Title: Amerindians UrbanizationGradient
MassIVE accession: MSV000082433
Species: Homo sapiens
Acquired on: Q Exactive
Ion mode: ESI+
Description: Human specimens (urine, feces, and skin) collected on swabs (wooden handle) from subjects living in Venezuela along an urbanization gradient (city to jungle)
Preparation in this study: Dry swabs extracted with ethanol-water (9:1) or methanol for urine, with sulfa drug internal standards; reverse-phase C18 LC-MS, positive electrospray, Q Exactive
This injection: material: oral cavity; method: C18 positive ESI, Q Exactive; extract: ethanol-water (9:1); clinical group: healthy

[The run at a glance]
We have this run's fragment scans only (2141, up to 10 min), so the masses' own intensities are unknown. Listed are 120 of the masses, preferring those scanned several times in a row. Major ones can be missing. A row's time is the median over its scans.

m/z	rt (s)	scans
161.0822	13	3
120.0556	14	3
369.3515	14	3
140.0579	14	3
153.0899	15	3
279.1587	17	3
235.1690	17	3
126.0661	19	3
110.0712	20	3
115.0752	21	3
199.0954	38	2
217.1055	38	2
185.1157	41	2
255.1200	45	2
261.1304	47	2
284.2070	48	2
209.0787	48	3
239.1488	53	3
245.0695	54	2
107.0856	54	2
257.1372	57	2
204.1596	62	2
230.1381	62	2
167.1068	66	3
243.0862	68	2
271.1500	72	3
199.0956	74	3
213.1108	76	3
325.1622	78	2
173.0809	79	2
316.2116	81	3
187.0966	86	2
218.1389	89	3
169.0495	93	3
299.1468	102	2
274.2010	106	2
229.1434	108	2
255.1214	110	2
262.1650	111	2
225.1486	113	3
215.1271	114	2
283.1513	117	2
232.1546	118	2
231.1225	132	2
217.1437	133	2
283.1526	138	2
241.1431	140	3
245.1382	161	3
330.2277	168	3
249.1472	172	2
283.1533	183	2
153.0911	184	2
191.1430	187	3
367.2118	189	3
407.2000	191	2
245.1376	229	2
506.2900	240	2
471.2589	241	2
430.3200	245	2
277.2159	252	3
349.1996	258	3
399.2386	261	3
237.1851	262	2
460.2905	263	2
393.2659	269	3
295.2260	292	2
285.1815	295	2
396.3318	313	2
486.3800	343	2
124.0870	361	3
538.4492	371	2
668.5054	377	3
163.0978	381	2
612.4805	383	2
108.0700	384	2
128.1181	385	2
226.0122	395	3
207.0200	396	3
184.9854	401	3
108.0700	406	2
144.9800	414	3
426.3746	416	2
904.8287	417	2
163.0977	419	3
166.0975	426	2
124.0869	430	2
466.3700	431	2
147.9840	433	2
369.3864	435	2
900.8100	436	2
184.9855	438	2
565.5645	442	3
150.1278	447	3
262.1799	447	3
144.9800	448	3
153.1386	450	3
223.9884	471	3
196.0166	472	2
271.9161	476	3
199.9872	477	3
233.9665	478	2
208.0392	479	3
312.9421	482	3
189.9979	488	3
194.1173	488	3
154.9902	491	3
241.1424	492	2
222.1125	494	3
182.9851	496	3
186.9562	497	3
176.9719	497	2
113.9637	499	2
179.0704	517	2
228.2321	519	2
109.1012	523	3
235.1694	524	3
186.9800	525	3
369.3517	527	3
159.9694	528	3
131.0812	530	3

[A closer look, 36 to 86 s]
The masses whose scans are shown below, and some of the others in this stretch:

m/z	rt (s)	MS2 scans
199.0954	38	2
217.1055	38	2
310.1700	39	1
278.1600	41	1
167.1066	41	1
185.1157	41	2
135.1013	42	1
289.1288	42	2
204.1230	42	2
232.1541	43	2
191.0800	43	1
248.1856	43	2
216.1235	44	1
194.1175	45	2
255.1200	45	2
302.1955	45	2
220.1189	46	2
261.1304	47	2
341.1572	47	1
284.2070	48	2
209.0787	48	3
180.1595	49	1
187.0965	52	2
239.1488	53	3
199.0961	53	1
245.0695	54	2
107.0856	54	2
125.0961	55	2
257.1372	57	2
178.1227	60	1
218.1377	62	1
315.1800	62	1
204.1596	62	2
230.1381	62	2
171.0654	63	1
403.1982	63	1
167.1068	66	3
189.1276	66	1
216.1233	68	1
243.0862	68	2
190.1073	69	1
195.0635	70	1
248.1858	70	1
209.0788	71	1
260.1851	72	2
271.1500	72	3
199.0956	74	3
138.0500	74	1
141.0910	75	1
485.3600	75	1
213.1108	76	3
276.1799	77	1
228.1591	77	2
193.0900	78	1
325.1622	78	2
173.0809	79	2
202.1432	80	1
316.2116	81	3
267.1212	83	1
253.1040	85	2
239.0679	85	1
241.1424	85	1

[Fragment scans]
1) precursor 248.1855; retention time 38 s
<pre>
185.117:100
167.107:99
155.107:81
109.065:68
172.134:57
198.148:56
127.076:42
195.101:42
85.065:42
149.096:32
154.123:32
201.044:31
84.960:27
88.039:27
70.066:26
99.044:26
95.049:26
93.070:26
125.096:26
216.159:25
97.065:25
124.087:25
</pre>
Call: Best ion formula, uncertain: C12H26NO4+. Estimated probability 0.90.
Fragment ions:
- 85.065 C5H9O+
- 93.070 C7H9+
- 95.049 C6H7O+
- 97.065 C6H9O+
- 99.044 C5H7O2+
- 109.065 C7H9O+
- 127.076 C7H11O2+
- 149.096 C10H13O+
- 154.123 C9H16NO+
- 155.107 C9H15O2+
- 167.107 C10H15O2+
- 172.134 C9H18NO2+ (C3H8O2 lost)
- 185.117 C10H17O3+
- 198.148 C11H20NO2+
- 216.159 C11H22NO3+ (CH4O lost)

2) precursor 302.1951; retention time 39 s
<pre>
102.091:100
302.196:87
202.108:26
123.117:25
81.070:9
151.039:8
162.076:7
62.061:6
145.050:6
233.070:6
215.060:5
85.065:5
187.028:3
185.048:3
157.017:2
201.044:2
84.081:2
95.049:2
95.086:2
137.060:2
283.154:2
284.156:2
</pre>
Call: Tentatively CC1(C)CC(OC(=O)CCC(=O)O)CC(C)(C)N1CCO or a related isomer (C15H27NO5, [M+H]+). Estimated probability 0.50.
Fragment ions:
- 62.061 C2H8NO+
- 81.070 C6H9+
- 85.065 C5H9O+
- 102.091 C5H12NO+
- 123.117 C9H15+
- 145.050 C6H9O4+
- 151.039 C8H7O3+
- 162.076 C6H12NO4+
- 202.108 C9H16NO4+
- 302.196 C15H28NO5+ precursor

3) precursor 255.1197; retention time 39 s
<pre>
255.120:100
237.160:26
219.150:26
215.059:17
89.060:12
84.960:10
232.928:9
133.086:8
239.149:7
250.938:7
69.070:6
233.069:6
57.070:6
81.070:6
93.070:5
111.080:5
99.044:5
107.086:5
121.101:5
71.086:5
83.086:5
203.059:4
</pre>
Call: Composition C11H20NaO5+; not identified further. This scan alone may not settle the call.

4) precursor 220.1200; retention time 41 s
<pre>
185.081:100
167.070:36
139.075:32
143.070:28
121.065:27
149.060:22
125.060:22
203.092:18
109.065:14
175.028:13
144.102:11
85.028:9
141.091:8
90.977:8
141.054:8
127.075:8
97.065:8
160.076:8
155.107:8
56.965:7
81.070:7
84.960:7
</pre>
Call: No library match. No formula scored well. Fragments with one fitting formula: 155.107 C9H15O2+, 85.028 C4H5O2+, 81.070 C6H9+.

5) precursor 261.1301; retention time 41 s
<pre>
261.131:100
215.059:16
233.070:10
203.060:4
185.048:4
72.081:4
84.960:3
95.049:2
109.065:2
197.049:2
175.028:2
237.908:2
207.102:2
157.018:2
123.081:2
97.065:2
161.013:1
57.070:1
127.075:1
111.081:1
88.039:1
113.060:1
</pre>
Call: Composition C10H22NaO6+; not identified further. Another ion of the same compound would help confirm this.

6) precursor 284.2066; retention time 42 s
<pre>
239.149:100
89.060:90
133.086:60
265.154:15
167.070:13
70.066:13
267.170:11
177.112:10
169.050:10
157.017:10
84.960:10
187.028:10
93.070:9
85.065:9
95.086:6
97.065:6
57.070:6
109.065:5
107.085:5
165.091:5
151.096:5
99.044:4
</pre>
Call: C12H30NO6+; most likely C12H26O6 as [M+NH4]+. No structure assigned. Estimated probability 0.84. Class: Organooxygen compounds.
Fragment ions:
- 57.070 C4H9+
- 85.065 C5H9O+
- 89.060 C4H9O2+
- 93.070 C7H9+
- 95.086 C7H11+
- 97.065 C6H9O+
- 99.044 C5H7O2+
- 107.085 C8H11+
- 109.065 C7H9O+
- 151.096 C6H15O4+
- 239.149 C10H23O6+ (C2H7N lost)
Possible structures for C12H26O6 [M+NH4]+ (probability):
- 3,6,9,12,15-Pentaoxaheptadecan-1-ol, CCOCCOCCOCCOCCOCCO, p=0.54
- other, p=0.46

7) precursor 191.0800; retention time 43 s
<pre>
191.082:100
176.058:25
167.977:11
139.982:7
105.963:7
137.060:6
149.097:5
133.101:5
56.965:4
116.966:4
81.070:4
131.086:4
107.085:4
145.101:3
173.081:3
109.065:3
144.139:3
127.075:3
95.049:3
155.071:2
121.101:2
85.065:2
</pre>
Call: C10H11N2O2+; most likely C10H10N2O2 as [M+H]+. No structure assigned.

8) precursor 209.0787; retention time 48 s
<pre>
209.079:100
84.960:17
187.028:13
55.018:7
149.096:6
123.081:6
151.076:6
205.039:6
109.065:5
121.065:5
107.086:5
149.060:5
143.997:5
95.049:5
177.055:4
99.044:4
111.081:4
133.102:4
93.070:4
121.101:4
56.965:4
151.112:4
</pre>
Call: Composition C9H14NaO4+; not identified further. Another ion of the same compound would help confirm this.

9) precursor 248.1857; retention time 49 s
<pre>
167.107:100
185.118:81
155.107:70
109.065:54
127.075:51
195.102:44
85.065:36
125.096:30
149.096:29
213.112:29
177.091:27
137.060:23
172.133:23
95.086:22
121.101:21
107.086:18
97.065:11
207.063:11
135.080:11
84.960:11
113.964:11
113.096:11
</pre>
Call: Best ion formula, uncertain: C12H26NO4+. Estimated probability 0.90.
Fragment ions:
- 85.065 C5H9O+
- 95.086 C7H11+
- 97.065 C6H9O+
- 107.086 C8H11+
- 109.065 C7H9O+
- 113.096 C7H13O+
- 127.075 C7H11O2+
- 149.096 C10H13O+
- 155.107 C9H15O2+
- 167.107 C10H15O2+
- 172.133 C9H18NO2+ (C3H8O2 lost)
- 185.118 C10H17O3+

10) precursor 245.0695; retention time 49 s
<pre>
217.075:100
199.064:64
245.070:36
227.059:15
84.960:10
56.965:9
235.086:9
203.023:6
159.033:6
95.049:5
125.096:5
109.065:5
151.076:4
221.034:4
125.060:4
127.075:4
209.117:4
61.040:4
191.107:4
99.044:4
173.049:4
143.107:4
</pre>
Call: Reads as metal adduct ion. Estimated probability 0.62.

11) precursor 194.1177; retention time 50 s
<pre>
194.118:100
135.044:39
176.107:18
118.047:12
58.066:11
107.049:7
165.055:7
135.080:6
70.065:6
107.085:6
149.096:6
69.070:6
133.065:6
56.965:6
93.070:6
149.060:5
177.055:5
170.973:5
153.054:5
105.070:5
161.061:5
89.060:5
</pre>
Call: C11H16NO2+; most likely C11H15NO2 as [M+H]+. No structure assigned. Estimated probability 0.82.
Fragment ions:
- 58.066 C3H8N+
- 69.070 C5H9+
- 70.065 C4H8N+
- 93.070 C7H9+
- 105.070 C8H9+ (C3H7NO2 lost)
- 107.049 C7H7O+ (C4H9NO lost)
- 107.085 C8H11+ (C3H5NO2 lost)
- 133.065 C9H9O+ (C2H7NO lost)
- 135.044 C8H7O2+ (C3H9N lost)
- 149.060 C9H9O2+ (C2H7N lost)
- 149.096 C10H13O+ (CH3NO lost)
- 176.107 C11H14NO+ (H2O lost)
- 194.118 C11H16NO2+ precursor

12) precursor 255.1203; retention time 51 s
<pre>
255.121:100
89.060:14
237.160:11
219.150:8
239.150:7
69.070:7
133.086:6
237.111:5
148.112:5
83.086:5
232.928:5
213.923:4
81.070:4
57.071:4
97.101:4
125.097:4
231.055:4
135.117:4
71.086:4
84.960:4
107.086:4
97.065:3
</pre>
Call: C11H20NaO5+; most likely C11H20O5 as [M+Na]+. No structure assigned. This scan alone may not settle the call. Estimated probability 0.87.
Fragment ions:
- 57.071 C4H9+
- 69.070 C5H9+
- 71.086 C5H11+
- 81.070 C6H9+
- 83.086 C6H11+
- 89.060 C4H9O2+
- 97.065 C6H9O+
- 97.101 C7H13+
- 107.086 C8H11+
- 135.117 C10H15+
- 237.111 C11H18NaO4+ (H2O lost)
- 255.121 C11H20NaO5+ precursor

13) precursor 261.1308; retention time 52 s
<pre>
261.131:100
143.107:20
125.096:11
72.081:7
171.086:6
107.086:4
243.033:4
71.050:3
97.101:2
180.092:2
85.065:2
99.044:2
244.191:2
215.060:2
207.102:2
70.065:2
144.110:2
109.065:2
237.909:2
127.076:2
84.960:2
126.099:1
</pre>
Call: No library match. No formula scored well. Fragments with one fitting formula: 107.086 C8H11+, 97.101 C7H13+, 72.081 C4H10N+, 71.050 C4H7O+, 70.065 C4H8N+.

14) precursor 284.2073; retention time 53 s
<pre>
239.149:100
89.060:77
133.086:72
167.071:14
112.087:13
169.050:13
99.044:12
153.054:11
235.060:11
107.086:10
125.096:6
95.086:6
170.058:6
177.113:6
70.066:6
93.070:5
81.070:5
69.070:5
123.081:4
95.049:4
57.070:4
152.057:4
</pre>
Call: C12H30NO6+; most likely C12H26O6 as [M+NH4]+. No structure assigned. Estimated probability 0.84. Class: Organooxygen compounds.
Fragment ions:
- 57.070 C4H9+
- 69.070 C5H9+
- 81.070 C6H9+
- 89.060 C4H9O2+
- 93.070 C7H9+
- 95.049 C6H7O+
- 95.086 C7H11+
- 99.044 C5H7O2+
- 107.086 C8H11+
- 239.149 C10H23O6+ (C2H7N lost)
Possible structures for C12H26O6 [M+NH4]+ (probability):
- 3,6,9,12,15-Pentaoxaheptadecan-1-ol, CCOCCOCCOCCOCCOCCO, p=0.54
- other, p=0.46

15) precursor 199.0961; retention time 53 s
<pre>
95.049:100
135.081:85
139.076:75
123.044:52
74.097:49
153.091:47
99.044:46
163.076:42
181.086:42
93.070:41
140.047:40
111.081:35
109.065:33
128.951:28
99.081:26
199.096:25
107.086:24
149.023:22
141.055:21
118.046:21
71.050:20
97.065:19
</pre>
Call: C10H15O4+; most likely C10H14O4 as [M+H]+. No structure assigned. This scan alone may not settle the call. Estimated probability 0.90.
Fragment ions:
- 71.050 C4H7O+
- 93.070 C7H9+
- 95.049 C6H7O+
- 97.065 C6H9O+
- 99.044 C5H7O2+
- 99.081 C6H11O+
- 107.086 C8H11+ (C2H4O4 lost)
- 109.065 C7H9O+ (C3H6O3 lost)
- 111.081 C7H11O+ (C3H4O3 lost)
- 123.044 C7H7O2+ (C3H8O2 lost)
- 139.076 C8H11O2+ (C2H4O2 lost)
- 140.047 C7H8O3+•
- 141.055 C7H9O3+ (C3H6O lost)
- 153.091 C9H13O2+ (CH2O2 lost)
- 163.076 C10H11O2+ (2 H2O lost)
- 181.086 C10H13O3+ (H2O lost)
- 199.096 C10H15O4+ precursor

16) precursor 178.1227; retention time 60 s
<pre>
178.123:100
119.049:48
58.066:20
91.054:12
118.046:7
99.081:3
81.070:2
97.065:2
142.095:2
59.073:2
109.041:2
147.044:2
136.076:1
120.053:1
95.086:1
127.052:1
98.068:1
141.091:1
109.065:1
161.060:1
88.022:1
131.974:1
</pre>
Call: Composition C11H16NO+; not identified further. Estimated probability 1.00.
Fragment ions:
- 58.066 C3H8N+
- 81.070 C6H9+ (C5H7NO lost)
- 91.054 C7H7+ (C4H9NO lost)
- 97.065 C6H9O+ (C5H7N lost)
- 99.081 C6H11O+ (C5H5N lost)
- 119.049 C8H7O+ (C3H9N lost)
- 178.123 C11H16NO+ precursor
Possible structures for C11H16NO [M]+ (probability):
- (3-formylphenyl)methyl-trimethylazanium, C[N+](C)(C)Cc1cccc(C=O)c1, p=0.30
- (2-formylphenyl)methyl-trimethylazanium, C[N+](C)(C)Cc1ccccc1C=O, p=0.27
- trimethyl(phenacyl)azanium, C[N+](C)(C)CC(=O)c1ccccc1, p=0.16
- (4-formylphenyl)methyl-trimethylazanium, C[N+](C)(C)Cc1ccc(C=O)cc1, p=0.04
- other, p=0.23

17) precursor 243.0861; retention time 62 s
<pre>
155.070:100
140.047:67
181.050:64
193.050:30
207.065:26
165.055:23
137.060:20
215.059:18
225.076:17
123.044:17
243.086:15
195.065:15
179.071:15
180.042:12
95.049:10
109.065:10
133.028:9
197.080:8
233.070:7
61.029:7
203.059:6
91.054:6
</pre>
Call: C11H15O6+; most likely C11H14O6 as [M+H]+. No structure assigned. Estimated probability 0.98. Class: Organooxygen compounds.
Fragment ions:
- 61.029 C2H5O2+
- 91.054 C7H7+
- 95.049 C6H7O+
- 109.065 C7H9O+
- 123.044 C7H7O2+
- 133.028 C8H5O2+
- 137.060 C8H9O2+
- 140.047 C7H8O3+•
- 155.070 C8H11O3+ (C3H4O3 lost)
- 165.055 C9H9O3+ (C2H6O3 lost)
- 179.071 C10H11O3+ (CH2O2 + H2O lost)
- 180.042 C9H8O4+•
- 181.050 C9H9O4+ (C2H6O2 lost)
- 193.050 C10H9O4+
- 195.065 C10H11O4+ (CH4O2 lost)
- 197.080 C10H13O4+ (CH2O2 lost)
- 207.065 C11H11O4+ (2 H2O lost)
- 225.076 C11H13O5+ (H2O lost)
- 243.086 C11H15O6+ precursor
Possible structures for C11H14O6 [M+H]+ (probability):
- 2,3-dihydroxy-1-(4-hydroxy-3,5-dimethoxyphenyl)propan-1-one, COc1cc(C(=O)C(O)CO)cc(OC)c1O, p=0.48
- methyl 2-hydroxy-2-(4-hydroxy-3,5-dimethoxyphenyl)acetate, COC(=O)C(O)c1cc(OC)c(O)c(OC)c1, p=0.04
- other, p=0.48

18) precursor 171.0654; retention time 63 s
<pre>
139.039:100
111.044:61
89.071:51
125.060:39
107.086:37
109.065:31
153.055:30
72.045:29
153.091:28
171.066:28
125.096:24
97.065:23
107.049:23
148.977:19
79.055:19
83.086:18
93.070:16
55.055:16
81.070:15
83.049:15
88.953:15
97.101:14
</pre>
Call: C8H11O4+; most likely C8H10O4 as [M+H]+. No structure assigned. Estimated probability 0.98.
Fragment ions:
- 55.055 C4H7+
- 79.055 C6H7+ (C2H4O4 lost)
- 81.070 C6H9+ (C2H2O4 lost)
- 83.049 C5H7O+ (C3H4O3 lost)
- 83.086 C6H11+ (C2O4 lost)
- 93.070 C7H9+ (CH2O4 lost)
- 97.065 C6H9O+ (C2H2O3 lost)
- 107.049 C7H7O+ (CH2O2 + H2O lost)
- 109.065 C7H9O+ (CH2O3 lost)
- 111.044 C6H7O2+ (C2H4O2 lost)
- 125.060 C7H9O2+ (CH2O2 lost)
- 139.039 C7H7O3+ (CH4O lost)
- 153.055 C8H9O3+ (H2O lost)
- 171.066 C8H11O4+ precursor

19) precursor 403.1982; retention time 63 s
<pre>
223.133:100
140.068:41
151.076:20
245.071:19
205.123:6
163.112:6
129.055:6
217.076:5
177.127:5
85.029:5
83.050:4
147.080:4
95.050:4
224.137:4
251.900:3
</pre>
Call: C19H31O9+; most likely C19H30O9 as [M+H]+. No structure assigned. Estimated probability 0.93.
Fragment ions:
- 83.050 C5H7O+
- 85.029 C4H5O2+
- 95.050 C6H7O+
- 129.055 C6H9O3+
- 147.080 C10H11O+
- 151.076 C9H11O2+
- 163.112 C11H15O+
- 177.127 C12H17O+
- 205.123 C13H17O2+
- 223.133 C13H19O3+

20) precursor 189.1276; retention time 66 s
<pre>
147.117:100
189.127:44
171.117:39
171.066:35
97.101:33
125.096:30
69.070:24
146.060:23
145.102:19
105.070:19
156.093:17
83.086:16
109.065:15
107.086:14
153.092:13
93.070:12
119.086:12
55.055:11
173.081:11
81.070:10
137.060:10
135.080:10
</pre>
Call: Composition C13H17O+; not identified further. Estimated probability 0.99.
Fragment ions:
- 55.055 C4H7+
- 69.070 C5H9+
- 81.070 C6H9+
- 83.086 C6H11+
- 93.070 C7H9+ (C6H8O lost)
- 97.101 C7H13+ (C6H4O lost)
- 105.070 C8H9+ (C5H8O lost)
- 107.086 C8H11+ (C5H6O lost)
- 109.065 C7H9O+ (C6H8 lost)
- 119.086 C9H11+ (C4H6O lost)
- 145.102 C11H13+ (C2H4O lost)
- 147.117 C11H15+ (C2H2O lost)
- 156.093 C12H12+•
- 171.117 C13H15+ (H2O lost)
- 189.127 C13H17O+ precursor

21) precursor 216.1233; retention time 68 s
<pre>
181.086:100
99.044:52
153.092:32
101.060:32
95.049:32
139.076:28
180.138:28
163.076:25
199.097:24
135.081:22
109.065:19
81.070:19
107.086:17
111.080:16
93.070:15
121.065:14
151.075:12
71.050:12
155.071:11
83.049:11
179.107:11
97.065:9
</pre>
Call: Composition C10H18NO4+; not identified further. Estimated probability 1.00.
Fragment ions:
- 71.050 C4H7O+
- 81.070 C6H9+
- 83.049 C5H7O+
- 93.070 C7H9+
- 95.049 C6H7O+
- 97.065 C6H9O+
- 99.044 C5H7O2+
- 101.060 C5H9O2+
- 107.086 C8H11+
- 109.065 C7H9O+
- 111.080 C7H11O+
- 121.065 C8H9O+
- 139.076 C8H11O2+ (C2H7NO2 lost)
- 151.075 C9H11O2+
- 153.092 C9H13O2+ (CH5NO2 lost)
- 155.071 C8H11O3+ (C2H7NO lost)
- 163.076 C10H11O2+ (2 H2O + NH3 lost)
- 181.086 C10H13O3+ (H2O + NH3 lost)
- 199.097 C10H15O4+ (NH3 lost)

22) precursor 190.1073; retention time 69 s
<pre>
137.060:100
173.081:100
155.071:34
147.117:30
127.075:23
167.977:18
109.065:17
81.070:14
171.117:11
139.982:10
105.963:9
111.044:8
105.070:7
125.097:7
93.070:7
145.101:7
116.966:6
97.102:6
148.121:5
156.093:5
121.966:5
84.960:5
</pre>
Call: C8H16NO4+; most likely C8H12O4 as [M+NH4]+. No structure assigned. Estimated probability 0.93.
Fragment ions:
- 81.070 C6H9+
- 93.070 C7H9+
- 97.102 C7H13+ (CH3NO4 lost)
- 109.065 C7H9O+
- 111.044 C6H7O2+
- 127.075 C7H11O2+ (CH5NO2 lost)
- 137.060 C8H9O2+ (2 H2O + NH3 lost)
- 155.071 C8H11O3+ (H2O + NH3 lost)
- 173.081 C8H13O4+ (NH3 lost)

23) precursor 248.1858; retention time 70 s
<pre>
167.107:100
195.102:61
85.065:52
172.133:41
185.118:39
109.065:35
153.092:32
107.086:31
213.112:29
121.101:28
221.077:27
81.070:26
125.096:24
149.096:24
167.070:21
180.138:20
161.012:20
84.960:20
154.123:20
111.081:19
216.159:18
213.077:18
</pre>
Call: Composition C12H26NO4+; not identified further. Estimated probability 0.98.
Fragment ions:
- 81.070 C6H9+
- 85.065 C5H9O+
- 107.086 C8H11+
- 109.065 C7H9O+
- 111.081 C7H11O+
- 149.096 C10H13O+
- 153.092 C9H13O2+
- 154.123 C9H16NO+
- 167.107 C10H15O2+
- 172.133 C9H18NO2+ (C3H8O2 lost)
- 180.138 C11H18NO+
- 185.118 C10H17O3+
- 216.159 C11H22NO3+ (CH4O lost)

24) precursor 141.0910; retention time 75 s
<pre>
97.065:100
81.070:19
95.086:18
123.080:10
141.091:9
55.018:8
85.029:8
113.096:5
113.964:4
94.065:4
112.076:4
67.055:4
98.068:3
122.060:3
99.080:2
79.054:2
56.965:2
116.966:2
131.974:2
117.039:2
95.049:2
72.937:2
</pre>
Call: Composition C8H13O2+; not identified further. Estimated probability 1.00.
Fragment ions:
- 55.018 C3H3O+ (C5H10O lost)
- 81.070 C6H9+ (C2H4O2 lost)
- 85.029 C4H5O2+ (C4H8 lost)
- 95.086 C7H11+ (CH2O2 lost)
- 97.065 C6H9O+ (C2H4O lost)
- 113.096 C7H13O+ (CO lost)
- 141.091 C8H13O2+ precursor

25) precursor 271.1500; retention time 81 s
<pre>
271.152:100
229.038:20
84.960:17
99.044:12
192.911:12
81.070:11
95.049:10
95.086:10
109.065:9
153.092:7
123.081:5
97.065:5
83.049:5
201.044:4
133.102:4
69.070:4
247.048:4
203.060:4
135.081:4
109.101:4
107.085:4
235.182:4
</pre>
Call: Best ion formula, uncertain: C12H24NaO5+. This scan alone may not settle the call. Estimated probability 0.73.
Fragment ions:
- 69.070 C5H9+
- 81.070 C6H9+
- 83.049 C5H7O+
- 95.049 C6H7O+
- 95.086 C7H11+
- 97.065 C6H9O+
- 99.044 C5H7O2+
- 107.085 C8H11+
- 109.065 C7H9O+
- 109.101 C8H13+
- 153.092 C9H13O2+
- 271.152 C12H24NaO5+ precursor

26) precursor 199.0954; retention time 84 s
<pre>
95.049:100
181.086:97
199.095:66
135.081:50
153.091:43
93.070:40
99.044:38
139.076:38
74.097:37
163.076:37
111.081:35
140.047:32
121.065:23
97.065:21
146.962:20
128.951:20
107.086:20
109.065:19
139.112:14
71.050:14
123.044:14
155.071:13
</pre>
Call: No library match. No formula scored well. Neutral losses: H2O to 181.086, CH2O2 to 153.091, C2H4O2 to 139.076. Fragments with one fitting formula: 155.071 C8H11O3+, 107.086 C8H11+, 93.070 C7H9+, 71.050 C4H7O+.

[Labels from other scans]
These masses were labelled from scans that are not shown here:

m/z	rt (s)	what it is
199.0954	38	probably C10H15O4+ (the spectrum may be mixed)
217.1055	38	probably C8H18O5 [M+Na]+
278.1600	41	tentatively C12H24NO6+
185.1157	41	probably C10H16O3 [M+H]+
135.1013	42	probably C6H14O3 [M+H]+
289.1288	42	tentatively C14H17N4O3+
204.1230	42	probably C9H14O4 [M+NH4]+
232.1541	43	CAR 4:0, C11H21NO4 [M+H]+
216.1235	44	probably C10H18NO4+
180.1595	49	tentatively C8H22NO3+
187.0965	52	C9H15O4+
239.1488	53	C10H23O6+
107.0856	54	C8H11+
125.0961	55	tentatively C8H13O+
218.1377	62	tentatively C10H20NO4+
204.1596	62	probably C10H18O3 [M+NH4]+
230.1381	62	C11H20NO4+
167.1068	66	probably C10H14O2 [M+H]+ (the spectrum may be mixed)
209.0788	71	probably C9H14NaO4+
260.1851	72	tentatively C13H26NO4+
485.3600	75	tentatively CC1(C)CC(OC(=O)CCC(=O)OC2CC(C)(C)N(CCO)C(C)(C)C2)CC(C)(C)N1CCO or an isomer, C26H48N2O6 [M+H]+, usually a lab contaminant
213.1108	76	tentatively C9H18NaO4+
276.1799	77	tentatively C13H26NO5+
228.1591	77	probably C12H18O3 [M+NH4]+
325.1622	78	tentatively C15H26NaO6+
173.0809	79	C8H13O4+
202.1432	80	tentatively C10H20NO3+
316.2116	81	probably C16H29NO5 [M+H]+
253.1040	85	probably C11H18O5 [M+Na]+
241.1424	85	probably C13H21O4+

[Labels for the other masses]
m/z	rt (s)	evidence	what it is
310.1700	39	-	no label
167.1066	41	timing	probably [M+H-H2O]+ of the molecule that gives 185.1157 (C10H16O3)
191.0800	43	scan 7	probably C10H10N2O2 [M+H]+
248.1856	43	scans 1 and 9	tentatively C12H26NO4+
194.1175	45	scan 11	probably C11H15NO2 [M+H]+
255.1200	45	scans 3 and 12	probably C11H20O5 [M+Na]+
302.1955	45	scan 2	tentatively CC1(C)CC(OC(=O)CCC(=O)O)CC(C)(C)N1CCO or an isomer, C15H27NO5 [M+H]+, usually a lab contaminant
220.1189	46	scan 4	no label
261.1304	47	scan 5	probably C10H22NaO6+
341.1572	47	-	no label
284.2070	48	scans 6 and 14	probably C12H26O6 [M+NH4]+
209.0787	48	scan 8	probably C9H14NaO4+
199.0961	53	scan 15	probably C10H14O4 [M+H]+
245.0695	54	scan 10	probably a metal adduct ion
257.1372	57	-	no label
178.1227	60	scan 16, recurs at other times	C11H16NO+ (perhaps background, or a peak's tail)
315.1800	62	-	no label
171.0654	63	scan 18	probably C8H10O4 [M+H]+
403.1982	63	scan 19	probably C19H30O9 [M+H]+
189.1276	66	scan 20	C13H17O+
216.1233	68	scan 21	C10H18NO4+
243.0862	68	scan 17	probably C11H14O6 [M+H]+
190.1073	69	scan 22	probably C8H12O4 [M+NH4]+
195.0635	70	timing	probably [M+Na]+ of the molecule that gives 190.1073 (C8H12O4)
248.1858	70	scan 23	C12H26NO4+
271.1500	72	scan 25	tentatively C12H24NaO5+
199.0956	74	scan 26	no label
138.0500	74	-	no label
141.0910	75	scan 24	C8H13O2+
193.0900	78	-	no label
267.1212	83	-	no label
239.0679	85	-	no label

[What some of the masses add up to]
- At 41 s, 2 masses probably come from one molecule, C10H16O3: 185.1157 [M+H]+ and 167.1066 [M+H-H2O]+.
- At 69 s, 2 masses probably come from one molecule, C8H12O4: 190.1073 [M+NH4]+ and 195.0635 [M+Na]+.